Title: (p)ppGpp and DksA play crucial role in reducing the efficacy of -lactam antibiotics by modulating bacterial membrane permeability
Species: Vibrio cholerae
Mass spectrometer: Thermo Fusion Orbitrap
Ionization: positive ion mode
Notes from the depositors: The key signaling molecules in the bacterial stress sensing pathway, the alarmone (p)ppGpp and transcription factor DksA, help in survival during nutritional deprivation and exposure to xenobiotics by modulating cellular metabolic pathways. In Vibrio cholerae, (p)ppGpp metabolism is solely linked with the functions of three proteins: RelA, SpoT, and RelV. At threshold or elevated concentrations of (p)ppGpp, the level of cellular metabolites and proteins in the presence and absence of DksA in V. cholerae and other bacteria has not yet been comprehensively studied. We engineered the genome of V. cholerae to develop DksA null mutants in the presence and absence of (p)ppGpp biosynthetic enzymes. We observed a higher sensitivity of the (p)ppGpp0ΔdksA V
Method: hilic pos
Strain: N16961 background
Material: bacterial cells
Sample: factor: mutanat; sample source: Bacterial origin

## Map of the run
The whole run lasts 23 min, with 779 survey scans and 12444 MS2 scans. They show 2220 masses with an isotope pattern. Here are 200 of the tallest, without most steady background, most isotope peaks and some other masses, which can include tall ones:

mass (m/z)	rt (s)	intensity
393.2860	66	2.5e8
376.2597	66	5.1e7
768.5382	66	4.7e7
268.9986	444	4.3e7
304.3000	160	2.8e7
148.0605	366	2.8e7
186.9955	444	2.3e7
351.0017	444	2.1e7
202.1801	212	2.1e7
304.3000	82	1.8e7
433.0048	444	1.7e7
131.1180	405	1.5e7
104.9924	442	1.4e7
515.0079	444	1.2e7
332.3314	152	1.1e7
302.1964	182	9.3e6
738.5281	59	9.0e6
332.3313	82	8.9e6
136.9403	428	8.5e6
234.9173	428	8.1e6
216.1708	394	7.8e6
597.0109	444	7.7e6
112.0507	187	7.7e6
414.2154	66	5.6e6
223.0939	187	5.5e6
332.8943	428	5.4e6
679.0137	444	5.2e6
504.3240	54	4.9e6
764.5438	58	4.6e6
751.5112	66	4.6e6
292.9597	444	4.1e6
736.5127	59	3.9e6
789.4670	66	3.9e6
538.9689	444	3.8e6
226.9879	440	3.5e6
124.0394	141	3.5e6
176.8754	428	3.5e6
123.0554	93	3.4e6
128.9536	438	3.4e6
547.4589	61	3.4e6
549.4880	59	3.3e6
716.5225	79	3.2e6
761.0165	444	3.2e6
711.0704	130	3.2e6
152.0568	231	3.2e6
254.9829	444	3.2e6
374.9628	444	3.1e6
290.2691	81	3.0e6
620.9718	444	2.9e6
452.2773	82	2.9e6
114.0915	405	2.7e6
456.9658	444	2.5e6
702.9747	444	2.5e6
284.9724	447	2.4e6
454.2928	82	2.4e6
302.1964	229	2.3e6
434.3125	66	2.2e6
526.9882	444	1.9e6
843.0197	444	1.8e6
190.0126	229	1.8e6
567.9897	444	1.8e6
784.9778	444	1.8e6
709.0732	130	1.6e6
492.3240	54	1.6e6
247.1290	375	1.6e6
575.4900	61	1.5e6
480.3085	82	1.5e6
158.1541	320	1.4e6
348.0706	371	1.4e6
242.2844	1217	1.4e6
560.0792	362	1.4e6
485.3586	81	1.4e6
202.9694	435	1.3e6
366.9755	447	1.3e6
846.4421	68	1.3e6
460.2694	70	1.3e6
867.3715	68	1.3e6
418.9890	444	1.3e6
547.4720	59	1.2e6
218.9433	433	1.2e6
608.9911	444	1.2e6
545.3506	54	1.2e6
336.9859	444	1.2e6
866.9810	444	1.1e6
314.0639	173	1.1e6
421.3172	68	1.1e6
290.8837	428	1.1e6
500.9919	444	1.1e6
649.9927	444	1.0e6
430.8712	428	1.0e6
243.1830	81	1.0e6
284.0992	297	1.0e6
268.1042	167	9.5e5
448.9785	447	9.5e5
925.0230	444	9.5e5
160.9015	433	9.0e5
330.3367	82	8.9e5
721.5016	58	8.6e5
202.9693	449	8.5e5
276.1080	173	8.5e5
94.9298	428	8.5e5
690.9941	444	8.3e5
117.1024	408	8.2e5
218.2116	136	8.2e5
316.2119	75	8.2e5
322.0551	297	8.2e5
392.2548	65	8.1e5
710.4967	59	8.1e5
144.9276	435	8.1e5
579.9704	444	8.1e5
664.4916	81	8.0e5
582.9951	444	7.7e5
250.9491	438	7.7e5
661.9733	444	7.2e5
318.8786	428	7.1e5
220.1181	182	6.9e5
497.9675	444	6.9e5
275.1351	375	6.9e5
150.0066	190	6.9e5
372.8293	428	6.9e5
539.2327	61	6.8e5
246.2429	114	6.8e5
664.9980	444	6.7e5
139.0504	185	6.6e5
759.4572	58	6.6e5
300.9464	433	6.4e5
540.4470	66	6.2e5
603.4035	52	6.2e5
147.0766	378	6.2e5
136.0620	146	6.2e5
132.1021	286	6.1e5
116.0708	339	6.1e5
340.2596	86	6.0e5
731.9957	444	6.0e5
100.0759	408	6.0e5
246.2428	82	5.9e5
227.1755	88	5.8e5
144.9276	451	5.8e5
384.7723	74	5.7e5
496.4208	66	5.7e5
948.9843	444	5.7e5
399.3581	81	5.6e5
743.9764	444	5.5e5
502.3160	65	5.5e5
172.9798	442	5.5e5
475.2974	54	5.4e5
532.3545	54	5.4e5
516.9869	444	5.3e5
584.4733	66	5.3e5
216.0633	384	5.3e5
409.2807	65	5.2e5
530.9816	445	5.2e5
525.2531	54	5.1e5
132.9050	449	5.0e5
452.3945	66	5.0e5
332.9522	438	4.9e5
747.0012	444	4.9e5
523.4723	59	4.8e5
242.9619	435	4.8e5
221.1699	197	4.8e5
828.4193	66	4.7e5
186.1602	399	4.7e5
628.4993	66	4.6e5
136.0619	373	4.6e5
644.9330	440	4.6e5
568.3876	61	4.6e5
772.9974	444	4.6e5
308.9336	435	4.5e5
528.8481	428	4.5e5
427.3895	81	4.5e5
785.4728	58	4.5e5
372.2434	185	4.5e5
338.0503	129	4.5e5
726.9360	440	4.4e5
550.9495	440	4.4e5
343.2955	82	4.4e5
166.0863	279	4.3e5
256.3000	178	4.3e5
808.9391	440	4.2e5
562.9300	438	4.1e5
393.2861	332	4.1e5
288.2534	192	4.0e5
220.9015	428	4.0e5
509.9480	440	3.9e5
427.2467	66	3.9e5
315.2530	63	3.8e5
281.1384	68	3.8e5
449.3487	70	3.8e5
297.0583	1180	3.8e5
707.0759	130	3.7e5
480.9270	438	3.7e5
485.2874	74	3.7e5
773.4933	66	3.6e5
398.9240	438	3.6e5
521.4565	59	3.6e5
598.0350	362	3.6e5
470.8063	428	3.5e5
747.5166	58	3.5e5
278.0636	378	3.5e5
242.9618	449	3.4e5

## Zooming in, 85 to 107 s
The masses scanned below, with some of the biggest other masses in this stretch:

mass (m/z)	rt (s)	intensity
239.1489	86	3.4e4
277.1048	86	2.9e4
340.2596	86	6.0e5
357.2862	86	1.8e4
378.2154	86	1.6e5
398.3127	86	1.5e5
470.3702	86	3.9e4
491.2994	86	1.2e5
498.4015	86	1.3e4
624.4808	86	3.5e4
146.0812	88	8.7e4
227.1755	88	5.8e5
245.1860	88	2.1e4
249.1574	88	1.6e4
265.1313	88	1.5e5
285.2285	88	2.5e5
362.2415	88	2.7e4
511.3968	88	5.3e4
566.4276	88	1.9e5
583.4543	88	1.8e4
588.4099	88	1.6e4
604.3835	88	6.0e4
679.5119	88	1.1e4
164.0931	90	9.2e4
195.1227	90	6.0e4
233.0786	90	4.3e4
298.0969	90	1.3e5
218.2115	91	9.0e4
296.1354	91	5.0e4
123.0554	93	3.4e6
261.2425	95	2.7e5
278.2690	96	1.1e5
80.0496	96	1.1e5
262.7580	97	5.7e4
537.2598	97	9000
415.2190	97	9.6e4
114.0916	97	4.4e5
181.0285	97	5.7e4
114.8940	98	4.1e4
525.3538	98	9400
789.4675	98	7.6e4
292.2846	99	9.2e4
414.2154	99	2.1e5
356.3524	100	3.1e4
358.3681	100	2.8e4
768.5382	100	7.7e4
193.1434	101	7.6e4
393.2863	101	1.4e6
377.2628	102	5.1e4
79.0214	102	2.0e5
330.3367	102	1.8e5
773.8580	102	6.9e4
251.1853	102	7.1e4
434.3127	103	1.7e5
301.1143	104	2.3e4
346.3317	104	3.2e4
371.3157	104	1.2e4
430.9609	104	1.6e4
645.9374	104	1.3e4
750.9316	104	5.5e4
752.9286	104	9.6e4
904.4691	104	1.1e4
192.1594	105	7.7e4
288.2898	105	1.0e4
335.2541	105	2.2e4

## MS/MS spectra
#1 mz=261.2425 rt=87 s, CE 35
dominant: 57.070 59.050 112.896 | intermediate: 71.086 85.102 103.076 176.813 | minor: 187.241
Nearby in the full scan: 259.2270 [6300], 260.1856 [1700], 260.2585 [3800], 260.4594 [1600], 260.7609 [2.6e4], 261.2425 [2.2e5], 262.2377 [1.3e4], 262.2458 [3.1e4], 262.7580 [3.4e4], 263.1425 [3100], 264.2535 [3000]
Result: Ion C15H33O3+, likely [M+H]+ of C15H32O3; structure open. (p = 0.96).
Possible structures for C15H32O3 [M+H]+ (probability): 1-[2-(2-methoxyethoxy)ethoxy]decane, CCCCCCCCCCOCCOCCOC 0.45; other 0.55
Peaks: 57.070: C4H9+; 59.050: C3H7O+; 71.086: C5H11+; 85.102: C6H13+; 103.076: C5H11O2+

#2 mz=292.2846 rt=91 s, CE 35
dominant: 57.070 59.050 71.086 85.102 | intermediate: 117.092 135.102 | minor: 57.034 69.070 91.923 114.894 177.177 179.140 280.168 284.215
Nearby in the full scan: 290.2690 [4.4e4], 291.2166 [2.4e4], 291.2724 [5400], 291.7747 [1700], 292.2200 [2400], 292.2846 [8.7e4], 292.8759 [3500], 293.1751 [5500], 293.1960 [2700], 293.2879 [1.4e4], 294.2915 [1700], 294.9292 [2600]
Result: Ion C16H38NO3+, likely [M+NH4]+ of C16H34O3; structure open. (p = 0.95).
Peaks: 57.034: C3H5O+; 57.070: C4H9+; 59.050: C3H7O+; 71.086: C5H11+; 85.102: C6H13+; 117.092: C6H13O2+; 135.102: C6H15O3+

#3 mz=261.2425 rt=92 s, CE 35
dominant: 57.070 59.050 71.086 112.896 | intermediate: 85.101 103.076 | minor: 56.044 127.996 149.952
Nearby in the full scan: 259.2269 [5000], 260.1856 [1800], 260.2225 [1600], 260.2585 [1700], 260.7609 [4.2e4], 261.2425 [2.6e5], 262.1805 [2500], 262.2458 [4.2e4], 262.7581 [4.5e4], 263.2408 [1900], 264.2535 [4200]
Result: Ion C15H33O3+, likely [M+H]+ of C15H32O3; structure open. (p = 0.96). Class: Organooxygen compounds.
Possible structures for C15H32O3 [M+H]+ (probability): 1-[2-(2-methoxyethoxy)ethoxy]decane, CCCCCCCCCCOCCOCCOC 0.45; other 0.55
Peaks: 57.070: C4H9+; 59.050: C3H7O+; 71.086: C5H11+; 85.101: C6H13+; 103.076: C5H11O2+

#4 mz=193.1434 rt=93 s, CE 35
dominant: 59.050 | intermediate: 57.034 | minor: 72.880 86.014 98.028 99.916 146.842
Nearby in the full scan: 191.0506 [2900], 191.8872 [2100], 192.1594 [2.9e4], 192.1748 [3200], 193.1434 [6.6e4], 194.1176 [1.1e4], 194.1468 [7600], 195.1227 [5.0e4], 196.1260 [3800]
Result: The ion is C9H21O4+. (p = 0.94).
Possible structures for C9H20O4 [M+H]+ (probability): 2-[2-(2-hydroxypropoxy)propoxy]propan-1-ol, CC(O)COC(C)COC(C)CO 0.26; CC(CO)OCCCOCCCO (in silico) 0.04; CCOCCC(OCC)OCCO (in silico) 0.03; other 0.67
Peaks: 57.034: C3H5O+; 59.050: C3H7O+

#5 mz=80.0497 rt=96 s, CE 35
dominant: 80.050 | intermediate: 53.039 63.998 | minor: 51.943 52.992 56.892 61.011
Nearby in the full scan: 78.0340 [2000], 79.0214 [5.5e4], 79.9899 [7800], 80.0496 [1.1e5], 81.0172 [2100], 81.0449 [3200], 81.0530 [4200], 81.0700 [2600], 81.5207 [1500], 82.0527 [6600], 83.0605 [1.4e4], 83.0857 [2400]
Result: Best ion formula, uncertain: C5H6N+.

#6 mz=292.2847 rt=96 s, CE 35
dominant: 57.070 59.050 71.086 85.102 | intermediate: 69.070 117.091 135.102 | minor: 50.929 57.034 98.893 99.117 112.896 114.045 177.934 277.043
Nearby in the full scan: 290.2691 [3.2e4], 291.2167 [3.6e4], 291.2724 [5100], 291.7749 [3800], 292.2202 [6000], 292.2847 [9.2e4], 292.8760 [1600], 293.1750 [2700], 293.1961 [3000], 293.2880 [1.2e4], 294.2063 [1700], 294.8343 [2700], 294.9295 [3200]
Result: Ion C16H38NO3+, likely [M+NH4]+ of C16H34O3; structure open. (p = 0.95).
Peaks: 57.070: C4H9+; 59.050: C3H7O+; 69.070: C5H9+; 71.086: C5H11+; 85.102: C6H13+; 117.091: C6H13O2+; 135.102: C6H15O3+

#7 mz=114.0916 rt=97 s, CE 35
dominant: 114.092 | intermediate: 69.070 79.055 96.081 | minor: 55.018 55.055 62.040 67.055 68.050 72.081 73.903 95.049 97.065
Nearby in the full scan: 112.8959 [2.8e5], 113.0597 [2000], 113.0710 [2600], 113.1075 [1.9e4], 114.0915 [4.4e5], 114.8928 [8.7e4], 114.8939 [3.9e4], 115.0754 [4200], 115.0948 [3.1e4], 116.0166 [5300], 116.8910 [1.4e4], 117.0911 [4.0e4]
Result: The ion is C6H12NO+. (p = 1.00).
Peaks: 55.018: C3H3O+; 55.055: C4H7+; 67.055: C5H7+; 68.050: C4H6N+; 69.070: C5H9+; 72.081: C4H10N+; 79.055: C6H7+; 96.081: C6H10N+; 97.065: C6H9O+; 114.092: C6H12NO+ (precursor)

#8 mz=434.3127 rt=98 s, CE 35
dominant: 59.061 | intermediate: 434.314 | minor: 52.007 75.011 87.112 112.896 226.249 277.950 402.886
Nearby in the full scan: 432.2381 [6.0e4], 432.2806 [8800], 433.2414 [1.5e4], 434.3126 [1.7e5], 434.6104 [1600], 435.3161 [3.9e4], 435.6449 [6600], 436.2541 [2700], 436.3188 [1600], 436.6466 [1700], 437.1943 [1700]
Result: The ion is C23H40N5O3+. Another ion of the same compound would help confirm this. (p = 0.94).
Peaks: 59.061: C2H7N2+; 434.314: C23H40N5O3+ (precursor)

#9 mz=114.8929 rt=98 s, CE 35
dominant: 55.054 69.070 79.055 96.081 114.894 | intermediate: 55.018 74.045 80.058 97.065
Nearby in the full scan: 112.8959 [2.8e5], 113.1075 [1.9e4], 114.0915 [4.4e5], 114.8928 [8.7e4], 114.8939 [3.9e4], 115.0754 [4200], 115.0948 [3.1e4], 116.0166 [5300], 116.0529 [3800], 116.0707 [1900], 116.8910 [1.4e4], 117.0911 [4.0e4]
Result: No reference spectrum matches. No confident formula.

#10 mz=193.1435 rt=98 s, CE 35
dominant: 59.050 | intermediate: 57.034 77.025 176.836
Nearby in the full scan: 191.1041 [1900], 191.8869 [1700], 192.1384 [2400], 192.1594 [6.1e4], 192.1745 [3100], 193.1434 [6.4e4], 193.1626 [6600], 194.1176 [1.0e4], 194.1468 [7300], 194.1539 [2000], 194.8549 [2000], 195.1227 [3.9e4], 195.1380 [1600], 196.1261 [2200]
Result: Ion C9H21O4+, likely [M+H]+ of C9H20O4; structure open. (p = 0.75).
Possible structures for C9H20O4 [M+H]+ (probability): 2-[2-(2-hydroxypropoxy)propoxy]propan-1-ol, CC(O)COC(C)COC(C)CO 0.11; other 0.89
Peaks: 57.034: C3H5O+; 59.050: C3H7O+

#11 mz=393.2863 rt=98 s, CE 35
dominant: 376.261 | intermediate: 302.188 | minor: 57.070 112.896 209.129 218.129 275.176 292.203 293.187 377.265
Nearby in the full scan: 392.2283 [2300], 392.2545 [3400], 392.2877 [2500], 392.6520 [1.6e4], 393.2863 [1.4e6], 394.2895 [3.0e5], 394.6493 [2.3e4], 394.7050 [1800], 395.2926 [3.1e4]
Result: [M+NH4]+ of C21H33N3O3; best candidate, uncertain: CC(C)(C)C(=O)Nc1cc(NC(=O)C(C)(C)C)cc(NC(=O)C(C)(C)C)c1. (p = 0.66).
Possible structures for C21H33N3O3 [M+NH4]+ (probability): CC(C)(C)C(=O)Nc1cc(NC(=O)C(C)(C)C)cc(NC(=O)C(C)(C)C)c1 0.66; N-[3,5-bis(2-methylbutanoylamino)phenyl]-2-methylbutanamide, CCC(C)C(=O)Nc1cc(NC(=O)C(C)CC)cc(NC(=O)C(C)CC)c1 0.05; other 0.29
Peaks: 376.261: C21H34N3O3+

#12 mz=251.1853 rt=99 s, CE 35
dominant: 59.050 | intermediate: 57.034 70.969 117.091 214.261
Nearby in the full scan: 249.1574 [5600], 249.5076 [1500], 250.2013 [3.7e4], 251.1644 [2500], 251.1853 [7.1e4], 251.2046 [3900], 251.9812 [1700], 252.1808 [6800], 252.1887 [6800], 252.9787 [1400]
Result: [M+H]+ of C12H26O5; best candidate, uncertain: Tetrapropylene glycol, CC(O)COC(C)COC(C)COC(C)CO. (p = 0.53).
Possible structures for C12H26O5 [M+H]+ (probability): Tetrapropylene glycol, CC(O)COC(C)COC(C)COC(C)CO 0.53; CC(O)COC(C)COCC(C)OCC(C)O 0.06; 1-[2-[2-(2-hydroxypropoxy)propoxy]propoxy]propan-2-ol, CC(O)COCC(C)OCC(C)OCC(C)O 0.05; CC(O)COCC(C)OC(C)COCC(C)O 0.05; 3-[3-[3-(3-hydroxypropoxy)propoxy]propoxy]propan-1-ol, OCCCOCCCOCCCOCCCO 0.05; other 0.26
Peaks: 57.034: C3H5O+; 59.050: C3H7O+; 117.091: C6H13O2+

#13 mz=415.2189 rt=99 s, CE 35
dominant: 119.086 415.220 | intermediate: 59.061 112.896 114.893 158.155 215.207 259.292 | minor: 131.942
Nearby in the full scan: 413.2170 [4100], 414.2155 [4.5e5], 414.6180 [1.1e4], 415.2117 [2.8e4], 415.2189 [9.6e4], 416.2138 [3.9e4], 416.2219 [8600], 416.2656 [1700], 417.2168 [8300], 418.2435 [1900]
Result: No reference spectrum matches. No confident formula.

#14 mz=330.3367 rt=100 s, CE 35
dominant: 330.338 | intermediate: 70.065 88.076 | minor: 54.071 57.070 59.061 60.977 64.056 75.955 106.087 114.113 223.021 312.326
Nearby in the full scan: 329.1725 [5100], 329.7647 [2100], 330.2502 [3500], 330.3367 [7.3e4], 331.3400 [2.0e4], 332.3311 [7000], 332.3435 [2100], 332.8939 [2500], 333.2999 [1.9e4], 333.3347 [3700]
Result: The ion is C20H44NO2+. (p = 1.00).
Peaks: 57.070: C4H9+; 312.326: C20H42NO+; 330.338: C20H44NO2+ (precursor)

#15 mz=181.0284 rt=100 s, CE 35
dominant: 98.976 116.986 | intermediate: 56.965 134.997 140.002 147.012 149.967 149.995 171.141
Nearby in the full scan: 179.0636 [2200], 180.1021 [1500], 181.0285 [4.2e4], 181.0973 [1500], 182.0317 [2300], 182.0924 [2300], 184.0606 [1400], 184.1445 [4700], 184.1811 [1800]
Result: Reads as inorganic or metal-containing ion. (p = 0.80)

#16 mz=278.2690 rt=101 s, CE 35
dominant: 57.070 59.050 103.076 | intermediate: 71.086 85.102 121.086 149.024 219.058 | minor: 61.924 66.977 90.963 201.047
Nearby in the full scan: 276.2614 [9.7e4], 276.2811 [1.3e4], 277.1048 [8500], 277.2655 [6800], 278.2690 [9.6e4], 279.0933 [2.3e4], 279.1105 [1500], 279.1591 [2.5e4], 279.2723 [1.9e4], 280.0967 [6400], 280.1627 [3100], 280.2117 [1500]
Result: Tentatively 1-[2-(2-methoxyethoxy)ethoxy]decane, CCCCCCCCCCOCCOCCOC or a related isomer (C15H32O3, [M+NH4]+). (p = 0.52).
Peaks: 57.070: C4H9+; 59.050: C3H7O+; 71.086: C5H11+; 85.102: C6H13+; 103.076: C5H11O2+; 121.086: C5H13O3+

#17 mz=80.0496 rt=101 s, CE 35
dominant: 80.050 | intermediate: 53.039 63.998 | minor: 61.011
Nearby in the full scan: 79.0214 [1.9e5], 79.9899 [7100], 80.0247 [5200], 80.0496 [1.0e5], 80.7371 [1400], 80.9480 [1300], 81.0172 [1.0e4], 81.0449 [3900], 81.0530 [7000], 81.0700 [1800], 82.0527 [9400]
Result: Best ion formula, uncertain: C5H6N+. May be an in-source fragment.

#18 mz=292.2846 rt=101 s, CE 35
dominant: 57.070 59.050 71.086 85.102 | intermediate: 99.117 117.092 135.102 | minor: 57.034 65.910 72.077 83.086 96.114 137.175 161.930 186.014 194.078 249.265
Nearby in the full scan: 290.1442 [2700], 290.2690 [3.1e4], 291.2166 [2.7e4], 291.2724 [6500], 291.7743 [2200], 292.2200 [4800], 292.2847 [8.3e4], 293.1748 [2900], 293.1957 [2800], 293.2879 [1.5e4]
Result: Ion C16H38NO3+, likely [M+NH4]+ of C16H34O3; structure open. (p = 0.95).
Peaks: 57.034: C3H5O+; 57.070: C4H9+; 59.050: C3H7O+; 71.086: C5H11+; 83.086: C6H11+; 85.102: C6H13+; 99.117: C7H15+; 117.092: C6H13O2+; 135.102: C6H15O3+

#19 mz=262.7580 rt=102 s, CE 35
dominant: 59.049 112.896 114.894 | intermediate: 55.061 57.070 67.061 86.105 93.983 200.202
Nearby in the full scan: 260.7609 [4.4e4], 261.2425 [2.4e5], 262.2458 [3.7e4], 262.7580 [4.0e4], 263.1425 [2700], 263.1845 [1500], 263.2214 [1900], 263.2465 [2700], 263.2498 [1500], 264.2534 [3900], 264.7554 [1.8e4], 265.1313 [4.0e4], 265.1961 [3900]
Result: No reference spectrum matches. No confident formula. The spectrum may be mixed.

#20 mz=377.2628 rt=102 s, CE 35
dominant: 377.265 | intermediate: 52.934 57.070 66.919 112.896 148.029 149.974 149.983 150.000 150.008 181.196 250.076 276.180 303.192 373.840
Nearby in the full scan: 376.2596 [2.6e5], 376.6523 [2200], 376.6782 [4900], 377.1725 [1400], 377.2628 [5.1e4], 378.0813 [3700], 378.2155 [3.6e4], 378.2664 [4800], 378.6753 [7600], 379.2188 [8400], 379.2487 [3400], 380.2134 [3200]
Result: The ion is C21H34N3O3+. What was isolated is the M+1 isotope of that ion.

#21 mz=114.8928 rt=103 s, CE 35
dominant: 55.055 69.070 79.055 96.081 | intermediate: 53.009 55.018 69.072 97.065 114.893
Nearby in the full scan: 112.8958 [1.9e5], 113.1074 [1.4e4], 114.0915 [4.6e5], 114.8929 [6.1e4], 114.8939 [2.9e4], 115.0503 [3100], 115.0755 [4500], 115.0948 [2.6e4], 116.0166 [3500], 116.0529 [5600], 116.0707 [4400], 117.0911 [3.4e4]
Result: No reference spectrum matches. No confident formula. The spectrum may be mixed.

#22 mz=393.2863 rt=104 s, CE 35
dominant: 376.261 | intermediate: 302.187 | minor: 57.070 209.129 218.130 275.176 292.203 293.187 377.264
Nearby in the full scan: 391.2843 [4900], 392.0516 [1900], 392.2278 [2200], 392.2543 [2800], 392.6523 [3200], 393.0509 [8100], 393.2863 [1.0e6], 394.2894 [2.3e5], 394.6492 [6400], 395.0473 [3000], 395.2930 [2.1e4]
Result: [M+NH4]+ of C21H33N3O3; best candidate, uncertain: CC(C)(C)C(=O)Nc1cc(NC(=O)C(C)(C)C)cc(NC(=O)C(C)(C)C)c1. (p = 0.66).
Possible structures for C21H33N3O3 [M+NH4]+ (probability): CC(C)(C)C(=O)Nc1cc(NC(=O)C(C)(C)C)cc(NC(=O)C(C)(C)C)c1 0.66; N-[3,5-bis(2-methylbutanoylamino)phenyl]-2-methylbutanamide, CCC(C)C(=O)Nc1cc(NC(=O)C(C)CC)cc(NC(=O)C(C)CC)c1 0.05; other 0.29
Peaks: 376.261: C21H34N3O3+

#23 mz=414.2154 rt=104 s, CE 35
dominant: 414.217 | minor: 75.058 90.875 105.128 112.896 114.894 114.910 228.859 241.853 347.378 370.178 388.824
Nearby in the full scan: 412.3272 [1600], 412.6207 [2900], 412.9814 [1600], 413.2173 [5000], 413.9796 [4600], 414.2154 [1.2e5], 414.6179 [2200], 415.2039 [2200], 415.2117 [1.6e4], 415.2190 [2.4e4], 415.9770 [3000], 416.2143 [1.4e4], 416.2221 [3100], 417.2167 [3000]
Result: Best ion formula, uncertain: C21H33KN3O3+. Another ion of the same compound would help confirm this.

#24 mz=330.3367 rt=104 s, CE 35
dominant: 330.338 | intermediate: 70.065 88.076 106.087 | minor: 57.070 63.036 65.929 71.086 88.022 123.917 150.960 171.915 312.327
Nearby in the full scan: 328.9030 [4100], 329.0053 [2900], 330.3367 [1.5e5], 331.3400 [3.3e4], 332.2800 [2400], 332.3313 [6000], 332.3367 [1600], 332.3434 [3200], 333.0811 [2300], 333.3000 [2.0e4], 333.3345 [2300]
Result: The ion is C20H44NO2+. (p = 1.00).
Peaks: 57.070: C4H9+; 71.086: C5H11+; 312.327: C20H42NO+; 330.338: C20H44NO2+ (precursor)

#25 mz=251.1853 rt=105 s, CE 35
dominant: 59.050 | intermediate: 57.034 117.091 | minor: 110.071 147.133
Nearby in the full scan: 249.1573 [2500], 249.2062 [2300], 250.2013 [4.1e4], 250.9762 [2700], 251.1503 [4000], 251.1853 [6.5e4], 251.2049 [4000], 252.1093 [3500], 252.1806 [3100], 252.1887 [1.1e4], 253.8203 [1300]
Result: [M+H]+ of C12H26O5; best candidate, uncertain: Tetrapropylene glycol, CC(O)COC(C)COC(C)COC(C)CO. (p = 0.53).
Possible structures for C12H26O5 [M+H]+ (probability): Tetrapropylene glycol, CC(O)COC(C)COC(C)COC(C)CO 0.53; CC(O)COC(C)COCC(C)OCC(C)O 0.06; 1-[2-[2-(2-hydroxypropoxy)propoxy]propoxy]propan-2-ol, CC(O)COCC(C)OCC(C)OCC(C)O 0.05; CC(O)COCC(C)OC(C)COCC(C)O 0.05; 3-[3-[3-(3-hydroxypropoxy)propoxy]propoxy]propan-1-ol, OCCCOCCCOCCCOCCCO 0.05; other 0.26
Peaks: 57.034: C3H5O+; 59.050: C3H7O+; 117.091: C6H13O2+

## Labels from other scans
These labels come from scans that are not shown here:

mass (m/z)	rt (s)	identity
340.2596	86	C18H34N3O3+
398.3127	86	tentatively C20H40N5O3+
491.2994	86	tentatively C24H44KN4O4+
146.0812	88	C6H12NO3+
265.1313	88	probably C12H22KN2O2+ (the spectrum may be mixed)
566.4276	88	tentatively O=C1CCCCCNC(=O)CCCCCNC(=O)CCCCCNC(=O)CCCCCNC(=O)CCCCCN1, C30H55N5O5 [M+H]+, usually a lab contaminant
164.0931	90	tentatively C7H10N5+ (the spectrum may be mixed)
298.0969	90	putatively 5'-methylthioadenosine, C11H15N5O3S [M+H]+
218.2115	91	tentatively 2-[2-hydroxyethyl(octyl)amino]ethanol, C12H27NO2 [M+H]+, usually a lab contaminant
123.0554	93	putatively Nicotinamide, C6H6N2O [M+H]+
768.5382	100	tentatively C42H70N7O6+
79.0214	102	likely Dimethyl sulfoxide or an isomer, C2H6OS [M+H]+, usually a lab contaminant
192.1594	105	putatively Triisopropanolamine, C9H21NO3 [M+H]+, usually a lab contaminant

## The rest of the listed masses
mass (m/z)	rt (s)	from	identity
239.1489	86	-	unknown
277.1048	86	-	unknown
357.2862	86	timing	probably [M+NH4]+ of the molecule that gives 340.2596 (C18H33N3O3)
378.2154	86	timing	probably [M+K]+ of the molecule that gives 340.2596 (C18H33N3O3)
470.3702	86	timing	probably [2M+NH4]+ of the molecule that gives 265.1313 (C12H22N2O2)
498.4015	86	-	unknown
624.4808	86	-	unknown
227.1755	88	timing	probably [M+H]+ of the molecule that gives 265.1313 (C12H22N2O2)
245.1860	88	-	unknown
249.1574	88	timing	probably [M+Na]+ of the molecule that gives 265.1313 (C12H22N2O2)
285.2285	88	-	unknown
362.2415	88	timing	probably [M+Na]+ of the molecule that gives 340.2596 (C18H33N3O3)
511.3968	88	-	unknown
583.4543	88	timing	probably [M+NH4]+ of the molecule that gives 566.4276 (C30H55N5O5), usually a lab contaminant
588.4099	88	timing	probably [M+Na]+ of the molecule that gives 566.4276 (C30H55N5O5), usually a lab contaminant
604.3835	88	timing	probably [M+K]+ of the molecule that gives 566.4276 (C30H55N5O5), usually a lab contaminant
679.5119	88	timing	probably [2M+H]+ of the molecule that gives 340.2596 (C18H33N3O3)
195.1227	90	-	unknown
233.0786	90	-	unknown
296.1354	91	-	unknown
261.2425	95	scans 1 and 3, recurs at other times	probably C15H32O3 [M+H]+ (perhaps background, or a peak's tail)
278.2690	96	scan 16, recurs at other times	tentatively 1-[2-(2-methoxyethoxy)ethoxy]decane or an isomer, C15H32O3 [M+NH4]+, usually a lab contaminant (perhaps background, or a peak's tail)
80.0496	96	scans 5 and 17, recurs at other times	tentatively C5H6N+ (perhaps background, or a peak's tail)
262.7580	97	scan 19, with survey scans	probably an isotope peak of 260.7609
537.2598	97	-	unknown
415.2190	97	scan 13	unknown
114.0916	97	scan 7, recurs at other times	C6H12NO+ (perhaps background, or a peak's tail)
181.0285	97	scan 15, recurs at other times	probably an inorganic or metal-containing ion (perhaps background, or a peak's tail)
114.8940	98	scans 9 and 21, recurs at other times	unknown (perhaps background, or a peak's tail)
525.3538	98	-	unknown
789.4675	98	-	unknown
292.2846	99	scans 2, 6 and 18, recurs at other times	probably C16H34O3 [M+NH4]+ (perhaps background, or a peak's tail)
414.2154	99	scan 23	tentatively C21H33KN3O3+
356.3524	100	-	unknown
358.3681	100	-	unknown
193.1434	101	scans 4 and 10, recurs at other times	probably C9H20O4 [M+H]+ (perhaps background, or a peak's tail)
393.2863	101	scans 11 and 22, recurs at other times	tentatively CC(C)(C)C(=O)Nc1cc(NC(=O)C(C)(C)C)cc(NC(=O)C(C)(C)C)c1, C21H33N3O3 [M+NH4]+, usually a lab contaminant (perhaps background, or a peak's tail)
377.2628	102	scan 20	perhaps an isotope peak of C21H34N3O3+
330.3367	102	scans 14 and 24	C20H44NO2+
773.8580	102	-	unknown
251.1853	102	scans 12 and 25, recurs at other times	tentatively Tetrapropylene glycol, C12H26O5 [M+H]+, usually a lab contaminant (perhaps background, or a peak's tail)
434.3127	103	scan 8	probably C23H40N5O3+
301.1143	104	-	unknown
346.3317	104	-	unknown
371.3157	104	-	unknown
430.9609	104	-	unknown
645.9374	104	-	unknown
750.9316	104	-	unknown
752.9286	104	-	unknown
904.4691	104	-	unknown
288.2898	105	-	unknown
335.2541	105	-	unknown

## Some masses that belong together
- At 86 s, 5 masses probably come from one molecule, C18H33N3O3: 340.2596 [M+H]+, 362.2415 [M+Na]+, 357.2862 [M+NH4]+, 378.2154 [M+K]+ and 679.5119 [2M+H]+.
- At 88 s, 4 masses probably come from one molecule, tentatively O=C1CCCCCNC(=O)CCCCCNC(=O)CCCCCNC(=O)CCCCCNC(=O)CCCCCN1 (C30H55N5O5), usually a lab contaminant: 566.4276 [M+H]+, 588.4099 [M+Na]+, 583.4543 [M+NH4]+ and 604.3835 [M+K]+.
- At 88 s, 4 masses probably come from one molecule, C12H22N2O2: 265.1313 [M+K]+, 227.1755 [M+H]+, 249.1574 [M+Na]+ and 470.3702 [2M+NH4]+.